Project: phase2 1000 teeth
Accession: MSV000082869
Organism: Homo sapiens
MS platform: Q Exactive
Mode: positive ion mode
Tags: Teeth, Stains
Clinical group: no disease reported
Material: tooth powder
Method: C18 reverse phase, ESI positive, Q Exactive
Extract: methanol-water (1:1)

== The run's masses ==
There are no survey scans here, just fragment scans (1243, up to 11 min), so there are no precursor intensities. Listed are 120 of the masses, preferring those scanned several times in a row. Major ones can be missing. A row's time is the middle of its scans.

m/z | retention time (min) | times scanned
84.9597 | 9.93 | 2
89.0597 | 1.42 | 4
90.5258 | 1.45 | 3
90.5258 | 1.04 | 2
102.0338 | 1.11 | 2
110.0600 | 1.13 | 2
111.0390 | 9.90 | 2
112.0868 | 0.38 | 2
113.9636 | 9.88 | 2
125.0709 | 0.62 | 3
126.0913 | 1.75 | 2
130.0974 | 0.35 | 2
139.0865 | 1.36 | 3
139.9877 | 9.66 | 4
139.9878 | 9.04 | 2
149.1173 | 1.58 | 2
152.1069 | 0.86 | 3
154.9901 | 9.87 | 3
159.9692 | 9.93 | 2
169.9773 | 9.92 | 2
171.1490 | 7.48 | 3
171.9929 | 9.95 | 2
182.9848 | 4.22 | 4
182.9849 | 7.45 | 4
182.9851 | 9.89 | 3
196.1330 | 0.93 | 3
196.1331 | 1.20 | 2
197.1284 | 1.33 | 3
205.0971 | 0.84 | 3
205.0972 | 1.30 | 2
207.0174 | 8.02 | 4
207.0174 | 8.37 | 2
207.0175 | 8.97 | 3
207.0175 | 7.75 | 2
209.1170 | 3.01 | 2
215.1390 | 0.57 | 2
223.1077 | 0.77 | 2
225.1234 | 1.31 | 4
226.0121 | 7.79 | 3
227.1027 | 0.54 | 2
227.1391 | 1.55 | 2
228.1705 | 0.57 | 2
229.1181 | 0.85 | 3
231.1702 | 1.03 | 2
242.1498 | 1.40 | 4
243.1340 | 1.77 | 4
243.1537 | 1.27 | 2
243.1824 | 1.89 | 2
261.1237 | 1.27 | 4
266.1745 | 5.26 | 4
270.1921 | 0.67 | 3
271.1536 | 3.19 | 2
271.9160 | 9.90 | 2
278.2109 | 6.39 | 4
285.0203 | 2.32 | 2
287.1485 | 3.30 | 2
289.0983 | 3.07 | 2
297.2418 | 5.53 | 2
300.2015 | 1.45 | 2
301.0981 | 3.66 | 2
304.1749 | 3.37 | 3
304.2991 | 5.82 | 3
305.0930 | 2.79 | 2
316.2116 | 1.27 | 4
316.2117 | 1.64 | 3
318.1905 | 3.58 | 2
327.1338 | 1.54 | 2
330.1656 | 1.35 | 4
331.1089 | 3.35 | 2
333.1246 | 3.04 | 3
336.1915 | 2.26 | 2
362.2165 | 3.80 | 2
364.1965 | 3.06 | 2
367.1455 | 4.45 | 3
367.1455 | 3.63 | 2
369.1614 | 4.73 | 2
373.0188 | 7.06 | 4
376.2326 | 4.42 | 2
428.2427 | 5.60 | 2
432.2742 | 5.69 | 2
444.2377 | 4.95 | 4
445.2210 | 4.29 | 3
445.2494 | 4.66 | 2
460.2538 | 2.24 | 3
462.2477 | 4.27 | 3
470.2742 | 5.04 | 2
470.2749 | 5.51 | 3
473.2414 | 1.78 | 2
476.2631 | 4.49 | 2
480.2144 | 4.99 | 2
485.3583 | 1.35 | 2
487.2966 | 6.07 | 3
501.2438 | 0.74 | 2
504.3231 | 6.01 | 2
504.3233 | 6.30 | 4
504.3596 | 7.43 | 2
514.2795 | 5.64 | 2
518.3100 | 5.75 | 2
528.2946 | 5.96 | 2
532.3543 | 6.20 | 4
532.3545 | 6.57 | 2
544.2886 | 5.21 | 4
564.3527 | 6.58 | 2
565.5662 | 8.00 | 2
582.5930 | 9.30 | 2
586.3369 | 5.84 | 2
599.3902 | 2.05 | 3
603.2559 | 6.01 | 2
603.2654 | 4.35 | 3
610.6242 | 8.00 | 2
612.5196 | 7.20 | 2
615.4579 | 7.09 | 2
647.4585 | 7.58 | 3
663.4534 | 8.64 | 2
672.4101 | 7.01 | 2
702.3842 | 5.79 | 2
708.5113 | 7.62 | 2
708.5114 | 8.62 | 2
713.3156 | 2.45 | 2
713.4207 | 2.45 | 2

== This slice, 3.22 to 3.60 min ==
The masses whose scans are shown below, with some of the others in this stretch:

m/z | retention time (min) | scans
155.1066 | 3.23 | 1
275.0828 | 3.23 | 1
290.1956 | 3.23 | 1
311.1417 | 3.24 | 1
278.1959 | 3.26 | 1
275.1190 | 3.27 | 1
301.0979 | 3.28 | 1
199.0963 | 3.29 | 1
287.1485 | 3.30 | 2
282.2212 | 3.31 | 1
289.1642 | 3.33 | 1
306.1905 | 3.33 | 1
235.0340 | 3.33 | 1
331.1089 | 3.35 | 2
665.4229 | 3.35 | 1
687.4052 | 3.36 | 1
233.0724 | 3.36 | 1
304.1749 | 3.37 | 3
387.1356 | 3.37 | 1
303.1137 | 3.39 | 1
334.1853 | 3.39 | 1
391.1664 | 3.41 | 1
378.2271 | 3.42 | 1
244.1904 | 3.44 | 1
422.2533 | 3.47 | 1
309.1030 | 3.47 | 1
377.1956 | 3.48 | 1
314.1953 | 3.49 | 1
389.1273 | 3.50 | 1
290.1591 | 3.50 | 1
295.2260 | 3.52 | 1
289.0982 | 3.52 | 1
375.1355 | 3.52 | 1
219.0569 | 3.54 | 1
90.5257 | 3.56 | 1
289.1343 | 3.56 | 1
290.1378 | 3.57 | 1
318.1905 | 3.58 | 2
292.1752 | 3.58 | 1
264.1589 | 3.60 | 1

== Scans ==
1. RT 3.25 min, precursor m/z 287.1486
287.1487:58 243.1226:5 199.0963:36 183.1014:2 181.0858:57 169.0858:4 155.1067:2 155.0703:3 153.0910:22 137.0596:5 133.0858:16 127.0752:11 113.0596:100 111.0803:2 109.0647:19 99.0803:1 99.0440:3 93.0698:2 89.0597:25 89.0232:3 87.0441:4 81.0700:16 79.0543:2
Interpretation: Tentative composition C14H23O6+. The call may need more than this one scan. Confidence 0.63.
Ranked candidates for C14H22O6 [M+H]+:
- C=C(C)C(=O)OCCOCCOCCOC(=O)C(=C)C 37%
- not listed 63%
Assigned peaks:
- 81.0700 = C6H9+
- 89.0597 = C4H9O2+
- 109.0647 = C7H9O+
- 113.0596 = C6H9O2+
- 127.0752 = C7H11O2+
- 133.0858 = C6H13O3+
- 137.0596 = C8H9O2+
- 153.0910 = C9H13O2+
- 169.0858 = C9H13O3+
- 181.0858 = C10H13O3+
- 199.0963 = C10H15O4+ loss of C4H8O2
- 243.1226 = C12H19O5+ loss of C2H4O
- 287.1487 = C14H23O6+ precursor

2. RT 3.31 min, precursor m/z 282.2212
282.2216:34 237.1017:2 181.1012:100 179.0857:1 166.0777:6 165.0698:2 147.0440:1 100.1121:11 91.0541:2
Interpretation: Composition C20H28N+; not identified further. Confidence 0.99. Class: Benzene and substituted derivatives.
Ranked candidates for C20H28N [M]+:
- CC[N+](CC)(CC)Cc1ccc(Cc2ccccc2)cc1 (in silico) 21%
- not listed 79%
Assigned peaks:
- 100.1121 = C6H14N+
- 181.1012 = C14H13+
- 282.2216 = C20H28N+ precursor

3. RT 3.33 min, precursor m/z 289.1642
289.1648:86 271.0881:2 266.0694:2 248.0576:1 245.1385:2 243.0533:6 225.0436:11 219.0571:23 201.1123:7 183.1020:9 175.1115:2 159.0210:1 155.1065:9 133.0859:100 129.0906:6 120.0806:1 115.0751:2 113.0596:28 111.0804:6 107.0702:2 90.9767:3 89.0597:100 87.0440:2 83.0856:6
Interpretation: C14H25O6+; most likely C14H24O6 as [M+H]+. No structure assigned. Confidence 0.88. Class: Carboxylic acids and derivatives. This scan alone may not settle the call.
Assigned peaks:
- 83.0856 = C6H11+
- 89.0597 = C4H9O2+
- 111.0804 = C7H11O+
- 113.0596 = C6H9O2+
- 129.0906 = C7H13O2+
- 133.0859 = C6H13O3+
- 155.1065 = C9H15O2+
- 183.1020 = C10H15O3+
- 201.1123 = C10H17O4+ loss of C4H8O2
- 289.1648 = C14H25O6+ precursor

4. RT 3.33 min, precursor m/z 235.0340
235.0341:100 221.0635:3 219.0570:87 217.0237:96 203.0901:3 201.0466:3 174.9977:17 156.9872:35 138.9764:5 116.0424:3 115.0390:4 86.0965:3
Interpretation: C12H12OPS+; most likely C12H11OPS as [M+H]+. No structure assigned. Confidence 0.99. Class: Benzene and substituted derivatives.
Ranked candidates for C12H11OPS [M+H]+:
- OP(=S)(c1ccccc1)c1ccccc1 41%
- OP1(S)(c2ccccc2)c2ccccc21 (in silico) 3%
- not listed 56%
Assigned peaks:
- 156.9872 = C6H6OPS+ loss of C6H6
- 235.0341 = C12H12OPS+ precursor

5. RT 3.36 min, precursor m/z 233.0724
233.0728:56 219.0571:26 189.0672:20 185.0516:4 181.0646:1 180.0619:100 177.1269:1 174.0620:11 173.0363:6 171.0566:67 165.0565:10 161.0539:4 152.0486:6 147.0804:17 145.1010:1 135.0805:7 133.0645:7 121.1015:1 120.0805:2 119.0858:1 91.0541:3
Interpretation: Likely calcium adduct ion: CaC11H15NO2+. This scan alone may not settle the call. Confidence 0.70.

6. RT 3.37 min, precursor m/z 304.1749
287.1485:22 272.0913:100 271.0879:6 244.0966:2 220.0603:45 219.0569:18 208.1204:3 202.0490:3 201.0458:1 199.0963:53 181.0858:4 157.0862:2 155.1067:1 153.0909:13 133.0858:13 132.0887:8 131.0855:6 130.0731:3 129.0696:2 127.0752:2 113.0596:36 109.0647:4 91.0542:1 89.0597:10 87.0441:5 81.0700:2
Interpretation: C14H26NO6+; most likely C14H22O6 as [M+NH4]+. No structure assigned. Some main peaks are unassigned, so the spectrum may be mixed.

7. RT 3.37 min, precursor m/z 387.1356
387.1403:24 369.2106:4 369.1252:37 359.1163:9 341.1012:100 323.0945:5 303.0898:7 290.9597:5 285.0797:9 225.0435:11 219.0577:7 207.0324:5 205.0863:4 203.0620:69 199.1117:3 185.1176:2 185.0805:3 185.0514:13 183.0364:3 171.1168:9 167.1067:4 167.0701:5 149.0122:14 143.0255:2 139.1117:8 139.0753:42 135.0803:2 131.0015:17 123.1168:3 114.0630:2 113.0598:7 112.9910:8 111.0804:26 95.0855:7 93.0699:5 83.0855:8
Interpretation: Losses from the precursor: H2O to 369.1252. Small ions: 171.1168 C13H15+, 113.0598 C6H9O2+, 95.0855 C7H11+, 93.0699 C7H9+, 83.0855 C6H11+. No formula scored well. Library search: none.

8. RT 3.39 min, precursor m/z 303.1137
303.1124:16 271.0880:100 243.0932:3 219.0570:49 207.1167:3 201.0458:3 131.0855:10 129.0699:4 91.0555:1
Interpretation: Losses from the precursor: CH4O to 271.0880. Tentative formulas, best first: C18H20ClO2+ 0.70. Under C18H20ClO2+: fragments: 271.0880 C17H16ClO+, 219.0570 C13H12ClO+, 131.0855 C10H11+. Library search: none.

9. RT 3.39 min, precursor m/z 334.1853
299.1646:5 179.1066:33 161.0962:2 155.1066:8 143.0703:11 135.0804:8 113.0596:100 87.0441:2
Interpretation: Tentative composition C15H28NO7+. This scan alone may not settle the call. Confidence 0.72.
Assigned peaks:
- 113.0596 = C6H9O2+
- 135.0804 = C9H11O+
- 143.0703 = C7H11O3+
- 155.1066 = C9H15O2+
- 179.1066 = C11H15O2+

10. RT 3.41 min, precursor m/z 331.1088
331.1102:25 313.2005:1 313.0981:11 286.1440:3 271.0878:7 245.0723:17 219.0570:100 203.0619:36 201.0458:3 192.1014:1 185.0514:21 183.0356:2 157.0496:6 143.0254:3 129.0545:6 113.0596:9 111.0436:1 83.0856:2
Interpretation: Losses from the precursor: H2O to 313.0981, C6H10O4 to 185.0514. Tentative formulas, best first: C17H16FN2O4+ 0.64; C18H20O4P+ 0.31. Top candidate: [M+H]+ of C17H15FN2O4. Under C17H16FN2O4+: assigned product ions: 313.0981 C17H14FN2O3+, 271.0878 C15H12FN2O2+, 245.0723 C13H10FN2O2+, 219.0570 C11H8FN2O2+, 203.0619 C11H8FN2O+, 185.0514 C11H6FN2+, 157.0496 C7H9O4+, 129.0545 C6H9O3+, 113.0596 C6H9O2+. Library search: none.

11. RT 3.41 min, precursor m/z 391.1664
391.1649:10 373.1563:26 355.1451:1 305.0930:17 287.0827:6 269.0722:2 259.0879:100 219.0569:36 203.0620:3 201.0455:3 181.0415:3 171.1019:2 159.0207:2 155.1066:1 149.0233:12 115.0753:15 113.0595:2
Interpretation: Tentative composition C23H23N2O4+. This scan alone may not settle the call. Confidence 0.63.
Assigned peaks:
- 115.0753 = C6H11O2+
- 149.0233 = C8H5O3+
- 259.0879 = C17H11N2O+
- 287.0827 = C18H11N2O2+
- 305.0930 = C18H13N2O3+ loss of C5H10O
- 373.1563 = C23H21N2O3+ loss of H2O
- 391.1649 = C23H23N2O4+ precursor

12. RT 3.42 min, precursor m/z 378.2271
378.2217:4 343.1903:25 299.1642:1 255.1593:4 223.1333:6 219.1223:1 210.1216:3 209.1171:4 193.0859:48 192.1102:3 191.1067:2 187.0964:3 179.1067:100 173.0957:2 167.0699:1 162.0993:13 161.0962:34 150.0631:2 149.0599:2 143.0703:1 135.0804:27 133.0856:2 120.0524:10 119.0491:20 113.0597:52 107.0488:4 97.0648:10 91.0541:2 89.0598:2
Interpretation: C21H32NO5+; most likely C21H28O5 as [M+NH4]+. No structure assigned. Confidence 0.79.
Ranked candidates for C21H28O5 [M+NH4]+:
- CC(C)(c1ccc(OCCO)cc1)c1ccc(OCCOCCO)cc1 20%
- not listed 80%
Assigned peaks:
- 97.0648 = C6H9O+
- 113.0597 = C6H9O2+
- 119.0491 = C8H7O+
- 135.0804 = C9H11O+
- 161.0962 = C11H13O+
- 179.1067 = C11H15O2+
- 193.0859 = C11H13O3+
- 209.1171 = C12H17O3+
- 223.1333 = C13H19O3+
- 343.1903 = C21H27O4+ loss of H2O + NH3

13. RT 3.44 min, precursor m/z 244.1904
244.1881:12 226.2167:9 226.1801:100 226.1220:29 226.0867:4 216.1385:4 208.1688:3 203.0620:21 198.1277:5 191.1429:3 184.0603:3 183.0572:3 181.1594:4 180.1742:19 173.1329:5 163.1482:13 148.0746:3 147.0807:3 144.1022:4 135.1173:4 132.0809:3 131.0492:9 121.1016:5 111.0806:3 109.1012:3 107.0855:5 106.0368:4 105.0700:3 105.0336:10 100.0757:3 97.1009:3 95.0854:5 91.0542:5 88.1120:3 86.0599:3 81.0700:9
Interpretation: [M+H]+ of C13H25NO3; probably N-Undecanoylglycine, CCCCCCCCCCC(=O)NCC(=O)O or a near isomer. Confidence 0.79.
Assigned peaks:
- 81.0700 = C6H9+
- 91.0542 = C7H7+
- 95.0854 = C7H11+
- 105.0336 = C7H5O+
- 107.0855 = C8H11+
- 121.1016 = C9H13+
- 144.1022 = C7H14NO2+
- 163.1482 = C12H19+
- 173.1329 = C13H17+
- 180.1742 = C12H22N+ loss of CH2O2 + H2O
- 226.1801 = C13H24NO2+ loss of H2O
- 244.1881 = C13H26NO3+ precursor

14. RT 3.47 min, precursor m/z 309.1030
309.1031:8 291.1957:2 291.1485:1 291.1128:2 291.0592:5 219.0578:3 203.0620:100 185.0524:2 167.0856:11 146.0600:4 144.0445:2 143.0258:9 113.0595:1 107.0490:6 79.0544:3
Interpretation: Tentative formulas, best first: C19H18O2P+ 0.80. Top candidate: [M+H]+ of C19H17O2P. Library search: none.

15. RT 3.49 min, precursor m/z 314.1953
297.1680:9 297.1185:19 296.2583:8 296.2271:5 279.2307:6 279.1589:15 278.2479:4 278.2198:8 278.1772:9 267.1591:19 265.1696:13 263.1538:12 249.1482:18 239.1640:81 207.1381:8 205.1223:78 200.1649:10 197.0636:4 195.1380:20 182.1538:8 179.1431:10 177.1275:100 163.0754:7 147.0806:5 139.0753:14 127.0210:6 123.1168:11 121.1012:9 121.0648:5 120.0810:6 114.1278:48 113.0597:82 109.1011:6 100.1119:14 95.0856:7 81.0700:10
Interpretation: Tentative composition C16H28NO5+. Confidence 0.85.
Assigned peaks:
- 81.0700 = C6H9+
- 95.0856 = C7H11+
- 109.1011 = C8H13+
- 113.0597 = C6H9O2+
- 121.0648 = C8H9O+
- 121.1012 = C9H13+
- 123.1168 = C9H15+
- 139.0753 = C8H11O2+
- 147.0806 = C10H11O+
- 163.0754 = C10H11O2+
- 177.1275 = C12H17O+
- 179.1431 = C12H19O+
- 182.1538 = C11H20NO+
- 195.1380 = C12H19O2+
- 200.1649 = C11H22NO2+
- 205.1223 = C13H17O2+
- 207.1381 = C13H19O2+
- 239.1640 = C14H23O3+ loss of C2H5NO2
- 249.1482 = C15H21O3+
- 267.1591 = C15H23O4+ loss of CH5NO
- 279.1589 = C16H23O4+ loss of H2O + NH3
- 297.1680 = C16H25O5+ loss of NH3

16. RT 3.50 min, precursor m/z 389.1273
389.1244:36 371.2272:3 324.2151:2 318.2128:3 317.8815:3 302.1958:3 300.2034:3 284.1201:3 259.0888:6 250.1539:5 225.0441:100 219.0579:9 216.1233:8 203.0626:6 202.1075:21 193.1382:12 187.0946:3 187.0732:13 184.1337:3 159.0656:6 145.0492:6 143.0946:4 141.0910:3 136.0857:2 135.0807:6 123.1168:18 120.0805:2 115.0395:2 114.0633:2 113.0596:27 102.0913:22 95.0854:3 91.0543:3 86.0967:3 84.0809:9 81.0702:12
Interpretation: Tentative composition C18H21N4O4S+. Confidence 0.60.
Assigned peaks:
- 81.0702 = C6H9+
- 84.0809 = C5H10N+
- 102.0913 = C5H12NO+
- 113.0596 = C6H9O2+
- 123.1168 = C9H15+
- 135.0807 = C9H11O+
- 145.0492 = C6H9O4+
- 187.0732 = C10H9N3O+•
- 202.1075 = C9H16NO4+
- 203.0626 = C11H11N2S+
- 219.0579 = C11H11N2OS+
- 259.0888 = C14H15N2OS+
- 389.1244 = C18H21N4O4S+ precursor

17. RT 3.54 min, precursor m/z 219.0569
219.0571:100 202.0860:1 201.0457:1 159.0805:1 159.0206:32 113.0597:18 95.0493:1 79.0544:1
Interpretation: Tentative composition C12H12O2P+.

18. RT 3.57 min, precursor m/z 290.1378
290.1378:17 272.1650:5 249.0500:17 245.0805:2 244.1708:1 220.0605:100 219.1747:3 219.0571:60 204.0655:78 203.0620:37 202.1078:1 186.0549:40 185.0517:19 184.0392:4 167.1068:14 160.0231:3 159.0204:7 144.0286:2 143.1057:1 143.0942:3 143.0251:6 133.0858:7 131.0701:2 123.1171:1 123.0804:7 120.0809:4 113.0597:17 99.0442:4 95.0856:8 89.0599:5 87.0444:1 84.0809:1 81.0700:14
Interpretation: C16H20NO4+; most likely C16H19NO4 as [M+H]+. No structure assigned. Confidence 0.78.
Assigned peaks:
- 81.0700 = C6H9+
- 95.0856 = C7H11+
- 113.0597 = C6H9O2+
- 123.0804 = C8H11O+
- 167.1068 = C10H15O2+
- 186.0549 = C11H8NO2+
- 204.0655 = C11H10NO3+ loss of C5H10O
- 220.0605 = C11H10NO4+ loss of C5H10
- 290.1378 = C16H20NO4+ precursor

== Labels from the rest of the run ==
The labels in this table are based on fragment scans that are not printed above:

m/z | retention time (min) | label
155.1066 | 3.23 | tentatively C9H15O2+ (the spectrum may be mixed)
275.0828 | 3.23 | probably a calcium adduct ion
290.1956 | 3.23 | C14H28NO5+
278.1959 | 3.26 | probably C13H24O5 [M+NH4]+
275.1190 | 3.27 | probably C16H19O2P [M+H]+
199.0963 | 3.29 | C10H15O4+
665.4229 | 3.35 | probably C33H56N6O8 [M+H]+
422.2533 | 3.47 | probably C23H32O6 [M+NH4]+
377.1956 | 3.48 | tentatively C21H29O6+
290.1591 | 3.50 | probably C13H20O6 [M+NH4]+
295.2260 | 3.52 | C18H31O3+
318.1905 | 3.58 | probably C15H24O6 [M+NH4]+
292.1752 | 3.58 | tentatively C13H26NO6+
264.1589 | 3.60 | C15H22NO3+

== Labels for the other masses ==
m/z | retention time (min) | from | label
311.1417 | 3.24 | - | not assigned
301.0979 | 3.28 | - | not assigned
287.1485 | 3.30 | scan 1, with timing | probably [M+H]+ of the molecule that gives 304.1749 (C14H22O6)
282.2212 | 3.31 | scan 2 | C20H28N+
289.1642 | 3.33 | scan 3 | probably C14H24O6 [M+H]+
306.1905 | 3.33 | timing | probably [M+NH4]+ of the molecule that gives 289.1642 (C14H24O6)
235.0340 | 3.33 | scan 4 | probably C12H11OPS [M+H]+
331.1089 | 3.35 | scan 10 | not assigned
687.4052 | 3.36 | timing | probably [M+Na]+ of the molecule that gives 665.4229 (C33H56N6O8)
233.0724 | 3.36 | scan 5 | probably a calcium adduct ion
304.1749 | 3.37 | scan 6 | probably C14H22O6 [M+NH4]+ (the spectrum may be mixed)
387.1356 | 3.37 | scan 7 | not assigned
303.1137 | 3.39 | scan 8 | not assigned
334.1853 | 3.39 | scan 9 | tentatively C15H28NO7+
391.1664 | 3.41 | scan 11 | tentatively C23H23N2O4+
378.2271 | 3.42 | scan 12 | probably C21H28O5 [M+NH4]+
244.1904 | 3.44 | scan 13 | likely N-Undecanoylglycine or an isomer, C13H25NO3 [M+H]+
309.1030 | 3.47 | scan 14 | not assigned
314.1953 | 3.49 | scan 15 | tentatively C16H28NO5+
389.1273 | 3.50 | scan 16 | tentatively C18H21N4O4S+
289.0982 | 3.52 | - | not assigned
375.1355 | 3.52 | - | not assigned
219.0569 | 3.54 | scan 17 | tentatively C12H12O2P+
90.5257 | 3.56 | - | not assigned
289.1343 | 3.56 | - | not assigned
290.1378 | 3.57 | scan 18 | probably C16H19NO4 [M+H]+

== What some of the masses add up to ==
- At 3.33 min, 2 masses probably come from one molecule, C14H24O6: 289.1642 [M+H]+ and 306.1905 [M+NH4]+.
- At 3.35 min, 2 masses probably come from one molecule, C33H56N6O8: 665.4229 [M+H]+ and 687.4052 [M+Na]+.
- At 3.37 min, 2 masses probably come from one molecule, C14H22O6: 304.1749 [M+NH4]+ and 287.1485 [M+H]+.